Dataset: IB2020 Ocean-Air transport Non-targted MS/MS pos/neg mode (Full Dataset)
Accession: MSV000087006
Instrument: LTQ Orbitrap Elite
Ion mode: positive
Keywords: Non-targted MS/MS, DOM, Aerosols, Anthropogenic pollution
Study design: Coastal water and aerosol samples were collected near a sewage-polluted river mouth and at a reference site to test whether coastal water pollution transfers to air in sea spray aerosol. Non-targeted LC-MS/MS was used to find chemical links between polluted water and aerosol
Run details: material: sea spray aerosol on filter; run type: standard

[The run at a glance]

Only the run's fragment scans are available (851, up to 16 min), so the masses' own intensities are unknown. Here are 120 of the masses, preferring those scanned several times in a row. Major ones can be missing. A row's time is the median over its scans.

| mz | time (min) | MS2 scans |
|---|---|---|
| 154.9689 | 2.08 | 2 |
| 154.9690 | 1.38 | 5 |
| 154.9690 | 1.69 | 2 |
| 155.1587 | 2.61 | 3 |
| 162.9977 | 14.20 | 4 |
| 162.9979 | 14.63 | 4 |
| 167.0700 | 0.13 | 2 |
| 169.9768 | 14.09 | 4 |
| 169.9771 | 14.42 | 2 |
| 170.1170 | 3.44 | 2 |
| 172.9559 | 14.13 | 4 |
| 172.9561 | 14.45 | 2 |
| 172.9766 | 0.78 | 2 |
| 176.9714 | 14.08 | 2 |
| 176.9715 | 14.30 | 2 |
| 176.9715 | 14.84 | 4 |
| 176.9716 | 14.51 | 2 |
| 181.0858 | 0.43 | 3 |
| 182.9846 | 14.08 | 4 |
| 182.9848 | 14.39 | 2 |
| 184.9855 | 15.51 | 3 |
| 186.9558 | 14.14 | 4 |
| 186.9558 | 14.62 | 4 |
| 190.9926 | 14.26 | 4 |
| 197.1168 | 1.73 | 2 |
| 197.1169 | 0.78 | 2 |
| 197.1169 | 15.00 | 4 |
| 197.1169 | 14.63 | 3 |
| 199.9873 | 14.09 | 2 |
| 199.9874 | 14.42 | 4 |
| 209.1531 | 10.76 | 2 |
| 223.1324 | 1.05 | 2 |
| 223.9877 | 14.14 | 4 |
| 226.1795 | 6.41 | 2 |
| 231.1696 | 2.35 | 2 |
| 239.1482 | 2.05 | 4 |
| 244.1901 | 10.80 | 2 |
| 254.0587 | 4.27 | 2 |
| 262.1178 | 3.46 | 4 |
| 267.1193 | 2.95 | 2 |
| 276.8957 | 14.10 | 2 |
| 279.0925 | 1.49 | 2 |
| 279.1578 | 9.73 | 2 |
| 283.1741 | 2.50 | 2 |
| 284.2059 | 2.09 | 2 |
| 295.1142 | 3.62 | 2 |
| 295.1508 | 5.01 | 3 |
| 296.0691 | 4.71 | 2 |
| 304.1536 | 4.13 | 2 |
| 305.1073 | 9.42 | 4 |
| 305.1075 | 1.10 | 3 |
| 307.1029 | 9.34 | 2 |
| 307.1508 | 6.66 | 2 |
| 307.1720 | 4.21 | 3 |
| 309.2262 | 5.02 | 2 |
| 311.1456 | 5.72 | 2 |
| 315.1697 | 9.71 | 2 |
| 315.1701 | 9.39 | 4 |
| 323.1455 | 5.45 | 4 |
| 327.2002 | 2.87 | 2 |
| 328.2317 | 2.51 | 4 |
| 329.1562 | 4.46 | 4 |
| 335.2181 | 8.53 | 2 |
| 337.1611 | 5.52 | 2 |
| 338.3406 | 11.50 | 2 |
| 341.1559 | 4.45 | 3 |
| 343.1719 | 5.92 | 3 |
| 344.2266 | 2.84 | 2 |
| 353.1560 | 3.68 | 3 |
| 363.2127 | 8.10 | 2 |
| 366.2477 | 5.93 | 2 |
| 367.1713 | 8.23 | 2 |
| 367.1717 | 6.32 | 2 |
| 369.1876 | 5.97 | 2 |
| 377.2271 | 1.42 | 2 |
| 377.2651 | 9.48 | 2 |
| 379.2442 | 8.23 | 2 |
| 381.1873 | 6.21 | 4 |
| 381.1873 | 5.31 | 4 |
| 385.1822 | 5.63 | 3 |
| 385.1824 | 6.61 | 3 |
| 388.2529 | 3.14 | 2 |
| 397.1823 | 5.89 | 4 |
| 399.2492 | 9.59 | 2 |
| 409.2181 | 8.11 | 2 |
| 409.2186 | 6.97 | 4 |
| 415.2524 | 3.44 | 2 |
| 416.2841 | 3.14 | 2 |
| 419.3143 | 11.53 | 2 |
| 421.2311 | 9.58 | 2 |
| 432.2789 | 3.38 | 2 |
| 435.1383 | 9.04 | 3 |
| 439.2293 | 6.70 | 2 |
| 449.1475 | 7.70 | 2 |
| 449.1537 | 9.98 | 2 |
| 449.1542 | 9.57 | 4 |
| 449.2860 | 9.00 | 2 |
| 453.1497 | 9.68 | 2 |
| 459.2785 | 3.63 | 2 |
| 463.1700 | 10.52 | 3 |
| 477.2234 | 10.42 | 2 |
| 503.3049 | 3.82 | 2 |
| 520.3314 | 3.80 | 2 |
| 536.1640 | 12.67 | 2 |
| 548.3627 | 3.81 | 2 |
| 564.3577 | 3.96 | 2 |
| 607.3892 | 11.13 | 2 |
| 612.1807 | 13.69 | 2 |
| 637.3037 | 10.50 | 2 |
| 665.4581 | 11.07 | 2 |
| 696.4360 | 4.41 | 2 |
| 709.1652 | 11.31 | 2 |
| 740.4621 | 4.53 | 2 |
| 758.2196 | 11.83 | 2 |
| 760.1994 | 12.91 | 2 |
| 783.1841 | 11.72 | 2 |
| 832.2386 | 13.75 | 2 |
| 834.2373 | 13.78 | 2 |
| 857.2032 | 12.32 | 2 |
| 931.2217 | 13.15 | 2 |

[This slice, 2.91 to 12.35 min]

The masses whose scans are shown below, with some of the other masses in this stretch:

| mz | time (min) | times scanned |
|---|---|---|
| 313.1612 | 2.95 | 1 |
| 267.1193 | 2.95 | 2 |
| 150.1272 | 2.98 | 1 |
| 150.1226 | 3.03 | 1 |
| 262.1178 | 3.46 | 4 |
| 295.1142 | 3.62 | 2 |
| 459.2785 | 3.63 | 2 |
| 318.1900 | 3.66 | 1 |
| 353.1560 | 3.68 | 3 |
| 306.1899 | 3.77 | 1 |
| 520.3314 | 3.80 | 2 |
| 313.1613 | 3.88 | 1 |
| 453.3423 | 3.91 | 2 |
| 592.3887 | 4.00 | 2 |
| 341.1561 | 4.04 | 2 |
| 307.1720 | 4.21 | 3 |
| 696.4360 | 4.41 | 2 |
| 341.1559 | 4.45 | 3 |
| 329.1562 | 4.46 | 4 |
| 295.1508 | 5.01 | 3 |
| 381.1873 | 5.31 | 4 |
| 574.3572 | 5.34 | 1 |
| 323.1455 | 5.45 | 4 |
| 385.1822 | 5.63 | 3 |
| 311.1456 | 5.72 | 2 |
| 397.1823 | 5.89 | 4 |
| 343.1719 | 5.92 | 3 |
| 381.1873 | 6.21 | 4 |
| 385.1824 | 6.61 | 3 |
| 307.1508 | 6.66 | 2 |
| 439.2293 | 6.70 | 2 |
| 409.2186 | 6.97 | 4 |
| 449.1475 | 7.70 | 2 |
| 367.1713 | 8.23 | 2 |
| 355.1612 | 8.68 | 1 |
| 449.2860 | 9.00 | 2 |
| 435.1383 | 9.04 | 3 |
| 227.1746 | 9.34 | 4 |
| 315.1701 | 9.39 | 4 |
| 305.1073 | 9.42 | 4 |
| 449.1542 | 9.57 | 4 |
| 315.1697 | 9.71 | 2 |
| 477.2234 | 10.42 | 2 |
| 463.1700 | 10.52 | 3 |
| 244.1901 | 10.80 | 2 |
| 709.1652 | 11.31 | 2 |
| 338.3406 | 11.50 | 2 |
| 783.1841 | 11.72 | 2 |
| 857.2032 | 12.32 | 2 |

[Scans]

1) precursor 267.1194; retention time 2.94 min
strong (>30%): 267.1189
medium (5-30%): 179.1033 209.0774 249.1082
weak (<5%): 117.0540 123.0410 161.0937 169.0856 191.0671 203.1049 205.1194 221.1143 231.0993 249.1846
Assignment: C12H20NaO5+; most likely C12H20O5 as [M+Na]+. No structure assigned.
Peak formulas, by exact mass: 267.1189 = C12H20NaO5+ (precursor); 249.1082 = C12H18NaO4+ (H2O lost); 221.1143 = C11H18NaO3+ (CH2O2 lost); 209.0774 = C9H14NaO4+ (C3H6O lost); 191.0671 = C9H12NaO3+ (C3H8O2 lost); 179.1033 = C9H16NaO2+ (C3H4O3 lost); 161.0937 = C9H14NaO+; 123.0410 = C5H8NaO2+; 117.0540 = C5H9O3+

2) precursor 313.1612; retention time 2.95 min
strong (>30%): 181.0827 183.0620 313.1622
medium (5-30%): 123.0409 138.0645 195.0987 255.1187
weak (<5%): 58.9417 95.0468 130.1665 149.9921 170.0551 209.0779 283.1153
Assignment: C14H26NaO6+; most likely C14H26O6 as [M+Na]+. No structure assigned.
Peak formulas, by exact mass: 313.1622 = C14H26NaO6+ (precursor); 255.1187 = C11H20NaO5+ (C3H6O lost); 209.0779 = C9H14NaO4+; 195.0987 = C9H16NaO3+; 183.0620 = C7H12NaO4+; 181.0827 = C8H14NaO3+; 123.0409 = C5H8NaO2+; 95.0468 = C4H8NaO+

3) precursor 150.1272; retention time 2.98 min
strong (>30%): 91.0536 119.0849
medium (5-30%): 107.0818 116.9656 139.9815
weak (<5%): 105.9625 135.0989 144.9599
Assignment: Mass differences fit CH5N to 119.0849, C3H9N to 91.0536. Candidate ion formulas, none certain: C10H16N+, score 0.88. The first would be C10H15N as [M+H]+. Under C10H16N+: peaks explained: 119.0849 C9H11+, 91.0536 C7H7+. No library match.

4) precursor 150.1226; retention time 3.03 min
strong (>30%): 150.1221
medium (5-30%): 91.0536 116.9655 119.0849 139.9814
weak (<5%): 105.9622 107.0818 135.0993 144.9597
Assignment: Likely inorganic or metal-containing ion. This scan alone may not settle the call.

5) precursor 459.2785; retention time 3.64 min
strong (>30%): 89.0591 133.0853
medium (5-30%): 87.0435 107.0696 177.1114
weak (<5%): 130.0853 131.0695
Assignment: [M+H]+ of C20H42O11, probably decaethylene glycol, OCCOCCOCCOCCOCCOCCOCCOCCOCCOCCO. Likely class: Organooxygen compounds.
Peak formulas, by exact mass: 177.1114 = C8H17O4+ (*CCOCCOCCOCCO); 133.0853 = C6H13O3+ (*CCOCCOCCO); 107.0696 = C4H11O3+ (*OCCOCCO); 89.0591 = C4H9O2+ (*CCOCCO); 87.0435 = C4H7O2+
Chance of each structure for C20H42O11 [M+H]+: 0.72 decaethylene glycol, OCCOCCOCCOCCOCCOCCOCCOCCOCCOCCO; 0.28 not listed

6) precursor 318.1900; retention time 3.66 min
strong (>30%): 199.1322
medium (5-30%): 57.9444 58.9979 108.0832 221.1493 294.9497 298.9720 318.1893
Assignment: Best ion formula, uncertain: C15H28NO6+. This scan alone may not settle the call.
Peak formulas, by exact mass: 318.1893 = C15H28NO6+ (precursor); 199.1322 = C11H19O3+

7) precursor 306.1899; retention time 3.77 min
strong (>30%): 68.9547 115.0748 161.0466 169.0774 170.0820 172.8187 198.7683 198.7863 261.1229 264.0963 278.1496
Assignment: Best ion formula, uncertain: C14H28NO6+. Another ion of the same compound would help confirm this.

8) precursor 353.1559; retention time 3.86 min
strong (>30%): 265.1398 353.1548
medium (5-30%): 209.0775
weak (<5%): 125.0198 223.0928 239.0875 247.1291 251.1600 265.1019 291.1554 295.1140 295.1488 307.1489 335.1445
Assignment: C16H26NaO7+; most likely C16H26O7 as [M+Na]+. No structure assigned.
Peak formulas, by exact mass: 353.1548 = C16H26NaO7+ (precursor); 335.1445 = C16H24NaO6+ (H2O lost); 295.1140 = C13H20NaO6+ (C3H6O lost); 291.1554 = C15H24NaO4+ (CH2O3 lost); 265.1398 = C13H22NaO4+ (C3H4O3 lost); 251.1600 = C13H24NaO3+; 247.1291 = C13H20NaO3+; 239.0875 = C10H16NaO5+; 223.0928 = C10H16NaO4+; 209.0775 = C9H14NaO4+; 125.0198 = C4H6NaO3+

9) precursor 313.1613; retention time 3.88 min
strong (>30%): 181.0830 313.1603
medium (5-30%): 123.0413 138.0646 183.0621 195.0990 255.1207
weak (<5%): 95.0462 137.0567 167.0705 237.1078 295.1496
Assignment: C14H26NaO6+; most likely C14H26O6 as [M+Na]+. No structure assigned.
Peak formulas, by exact mass: 313.1603 = C14H26NaO6+ (precursor); 237.1078 = C11H18NaO4+ (C3H8O2 lost); 195.0990 = C9H16NaO3+; 183.0621 = C7H12NaO4+; 181.0830 = C8H14NaO3+; 123.0413 = C5H8NaO2+

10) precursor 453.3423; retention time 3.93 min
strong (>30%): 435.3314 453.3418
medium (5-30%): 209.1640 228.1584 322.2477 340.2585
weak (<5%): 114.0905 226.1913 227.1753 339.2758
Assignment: Tentatively O=C1CCCCCNC(=O)CCCCCNC(=O)CCCCCNC(=O)CCCCCN1 (C24H44N4O4, [M+H]+). Likely class: Lactams.
Peak formulas, by exact mass: 453.3418 = C24H45N4O4+ (precursor); 435.3314 = C24H43N4O3+ (H2O lost); 340.2585 = C18H34N3O3+; 322.2477 = C18H32N3O2+; 228.1584 = C12H22NO3+; 209.1640 = C12H21N2O+
Chance of each structure for C24H44N4O4 [M+H]+: 0.64 O=C1CCCCCNC(=O)CCCCCNC(=O)CCCCCNC(=O)CCCCCN1; 0.36 not listed

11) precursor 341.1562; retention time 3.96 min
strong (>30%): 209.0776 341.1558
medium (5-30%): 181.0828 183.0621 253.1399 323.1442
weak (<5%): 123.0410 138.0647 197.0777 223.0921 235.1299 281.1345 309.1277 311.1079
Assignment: C15H26NaO7+; most likely C15H26O7 as [M+Na]+. No structure assigned.
Peak formulas, by exact mass: 341.1558 = C15H26NaO7+ (precursor); 323.1442 = C15H24NaO6+ (H2O lost); 311.1079 = C13H20NaO7+ (C2H6 lost); 253.1399 = C12H22NaO4+ (C3H4O3 lost); 235.1299 = C12H20NaO3+; 209.0776 = C9H14NaO4+; 197.0777 = C8H14NaO4+; 183.0621 = C7H12NaO4+; 181.0828 = C8H14NaO3+; 123.0410 = C5H8NaO2+

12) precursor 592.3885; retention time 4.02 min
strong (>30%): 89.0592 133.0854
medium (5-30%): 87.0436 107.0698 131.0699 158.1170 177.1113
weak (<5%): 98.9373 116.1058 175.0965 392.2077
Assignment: C26H58NO13+; most likely C26H54O13 as [M+NH4]+. No structure assigned.
Peak formulas, by exact mass: 177.1113 = C8H17O4+; 158.1170 = C8H16NO2+; 133.0854 = C6H13O3+; 131.0699 = C6H11O3+; 107.0698 = C4H11O3+; 89.0592 = C4H9O2+; 87.0436 = C4H7O2+
Chance of each structure for C26H54O13 [M+NH4]+: 0.43 CCOCCOCCOCCOCCOCCOCCOCCOCCOCCOCCOCCOCCO; 0.05 OCCOCCOCCOCCOCCOCCCCOCCOCCOCCOCCOCCOCCO; 0.52 not listed

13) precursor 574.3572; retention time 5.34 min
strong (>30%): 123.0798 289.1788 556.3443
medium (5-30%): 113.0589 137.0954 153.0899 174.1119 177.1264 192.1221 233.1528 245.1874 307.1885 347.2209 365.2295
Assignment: C29H52NO10+; most likely C29H51NO10 as [M+H]+. No structure assigned.
Peak formulas, by exact mass: 556.3443 = C29H50NO9+ (H2O lost); 307.1885 = C18H27O4+; 289.1788 = C18H25O3+; 233.1528 = C15H21O2+; 192.1221 = C8H18NO4+; 177.1264 = C12H17O+; 174.1119 = C8H16NO3+; 153.0899 = C9H13O2+; 137.0954 = C9H13O+; 123.0798 = C8H11O+; 113.0589 = C6H9O2+

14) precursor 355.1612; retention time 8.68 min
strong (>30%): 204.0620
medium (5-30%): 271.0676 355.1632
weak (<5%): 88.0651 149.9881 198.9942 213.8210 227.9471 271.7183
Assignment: [M+Na]+ of C18H24N2O4, probably Isoxaben, CCC(C)(CC)c1cc(NC(=O)c2c(OC)cccc2OC)on1. Likely class: Benzene and substituted derivatives. This scan alone may not settle the call.
Peak formulas, by exact mass: 355.1632 = C18H24N2NaO4+ (precursor); 271.0676 = C12H12N2NaO4+ (C6H12 lost); 204.0620 = C9H11NNaO3+
Chance of each structure for C18H24N2O4 [M+Na]+: 0.84 Isoxaben, CCC(C)(CC)c1cc(NC(=O)c2c(OC)cccc2OC)on1; 0.16 not listed

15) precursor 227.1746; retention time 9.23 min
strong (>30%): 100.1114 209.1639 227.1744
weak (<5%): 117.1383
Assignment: Ion formula C12H23N2O2+; adduct and structure open.
Peak formulas, by exact mass: 227.1744 = C12H23N2O2+ (precursor); 209.1639 = C12H21N2O+ (H2O lost); 100.1114 = C6H14N+

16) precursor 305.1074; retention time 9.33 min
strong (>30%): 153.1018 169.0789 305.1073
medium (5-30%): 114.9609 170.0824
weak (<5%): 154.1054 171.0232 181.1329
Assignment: [M+H]+ of C12H21N2O3PS: diazinon, CCOP(=S)(OCC)Oc1cc(C)nc(C(C)C)n1. Likely class: Carboxylic acids and derivatives.
Peak formulas, by exact mass: 305.1073 = C12H22N2O3PS+ (precursor); 169.0789 = C8H13N2S+; 114.9609 = H4O3PS+
Chance of each structure for C12H21N2O3PS [M+H]+: 0.93 diazinon, CCOP(=S)(OCC)Oc1cc(C)nc(C(C)C)n1; 0.07 not listed

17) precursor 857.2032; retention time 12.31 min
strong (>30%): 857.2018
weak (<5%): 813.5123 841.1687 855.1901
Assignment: Best ion formula, uncertain: C45H38NaO16+.

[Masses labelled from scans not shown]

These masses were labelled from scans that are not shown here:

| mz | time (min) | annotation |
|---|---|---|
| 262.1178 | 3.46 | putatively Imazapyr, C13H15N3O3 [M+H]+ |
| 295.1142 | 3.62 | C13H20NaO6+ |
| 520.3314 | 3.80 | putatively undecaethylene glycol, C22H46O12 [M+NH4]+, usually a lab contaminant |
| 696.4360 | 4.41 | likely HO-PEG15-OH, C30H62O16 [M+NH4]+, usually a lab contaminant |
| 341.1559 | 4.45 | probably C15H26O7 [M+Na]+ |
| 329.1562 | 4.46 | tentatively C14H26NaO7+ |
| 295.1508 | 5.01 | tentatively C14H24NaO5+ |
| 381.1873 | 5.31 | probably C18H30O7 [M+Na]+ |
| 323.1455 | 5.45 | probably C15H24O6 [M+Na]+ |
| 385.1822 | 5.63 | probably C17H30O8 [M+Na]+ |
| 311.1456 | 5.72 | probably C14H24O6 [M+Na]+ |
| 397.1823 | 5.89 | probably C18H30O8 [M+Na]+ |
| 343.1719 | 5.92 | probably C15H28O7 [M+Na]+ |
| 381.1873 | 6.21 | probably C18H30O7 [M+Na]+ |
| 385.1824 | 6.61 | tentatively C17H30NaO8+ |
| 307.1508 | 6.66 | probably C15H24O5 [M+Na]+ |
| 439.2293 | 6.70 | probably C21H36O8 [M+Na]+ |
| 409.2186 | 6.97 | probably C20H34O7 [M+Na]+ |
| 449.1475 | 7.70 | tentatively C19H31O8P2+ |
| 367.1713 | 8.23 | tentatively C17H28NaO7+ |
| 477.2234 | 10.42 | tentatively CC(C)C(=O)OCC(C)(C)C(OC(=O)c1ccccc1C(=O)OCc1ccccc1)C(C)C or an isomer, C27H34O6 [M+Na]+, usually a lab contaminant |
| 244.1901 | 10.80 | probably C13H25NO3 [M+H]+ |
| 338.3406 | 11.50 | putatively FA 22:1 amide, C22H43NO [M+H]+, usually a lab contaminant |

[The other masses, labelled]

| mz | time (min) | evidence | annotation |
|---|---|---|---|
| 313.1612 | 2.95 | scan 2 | probably C14H26O6 [M+Na]+ |
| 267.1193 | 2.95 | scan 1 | probably C12H20O5 [M+Na]+ |
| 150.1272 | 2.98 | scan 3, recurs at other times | unassigned (perhaps background, or a peak's tail) |
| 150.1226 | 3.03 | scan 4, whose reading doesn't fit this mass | unassigned |
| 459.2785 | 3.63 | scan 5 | likely decaethylene glycol, C20H42O11 [M+H]+, usually a lab contaminant |
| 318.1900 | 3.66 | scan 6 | tentatively C15H28NO6+ |
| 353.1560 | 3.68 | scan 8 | probably C16H26O7 [M+Na]+ |
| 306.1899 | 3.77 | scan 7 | tentatively C14H28NO6+ |
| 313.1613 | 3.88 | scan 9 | probably C14H26O6 [M+Na]+ |
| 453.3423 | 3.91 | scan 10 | tentatively O=C1CCCCCNC(=O)CCCCCNC(=O)CCCCCNC(=O)CCCCCN1, C24H44N4O4 [M+H]+, usually a lab contaminant |
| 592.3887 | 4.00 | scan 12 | probably C26H54O13 [M+NH4]+, in a PEG-type series, so probably a contaminant |
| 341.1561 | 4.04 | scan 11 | probably C15H26O7 [M+Na]+ |
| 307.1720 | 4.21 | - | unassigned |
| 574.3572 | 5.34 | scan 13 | probably C29H51NO10 [M+H]+ |
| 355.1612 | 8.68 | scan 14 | likely Isoxaben, C18H24N2O4 [M+Na]+ |
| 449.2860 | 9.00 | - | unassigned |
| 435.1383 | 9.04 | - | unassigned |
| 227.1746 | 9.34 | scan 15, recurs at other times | C12H23N2O2+ (perhaps background, or a peak's tail) |
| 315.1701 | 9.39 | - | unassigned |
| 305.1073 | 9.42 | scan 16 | diazinon, C12H21N2O3PS [M+H]+ |
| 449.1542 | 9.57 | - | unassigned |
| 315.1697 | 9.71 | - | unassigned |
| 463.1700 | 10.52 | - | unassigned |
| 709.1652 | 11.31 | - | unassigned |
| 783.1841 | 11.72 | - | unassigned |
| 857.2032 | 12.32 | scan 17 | tentatively C45H38NaO16+ |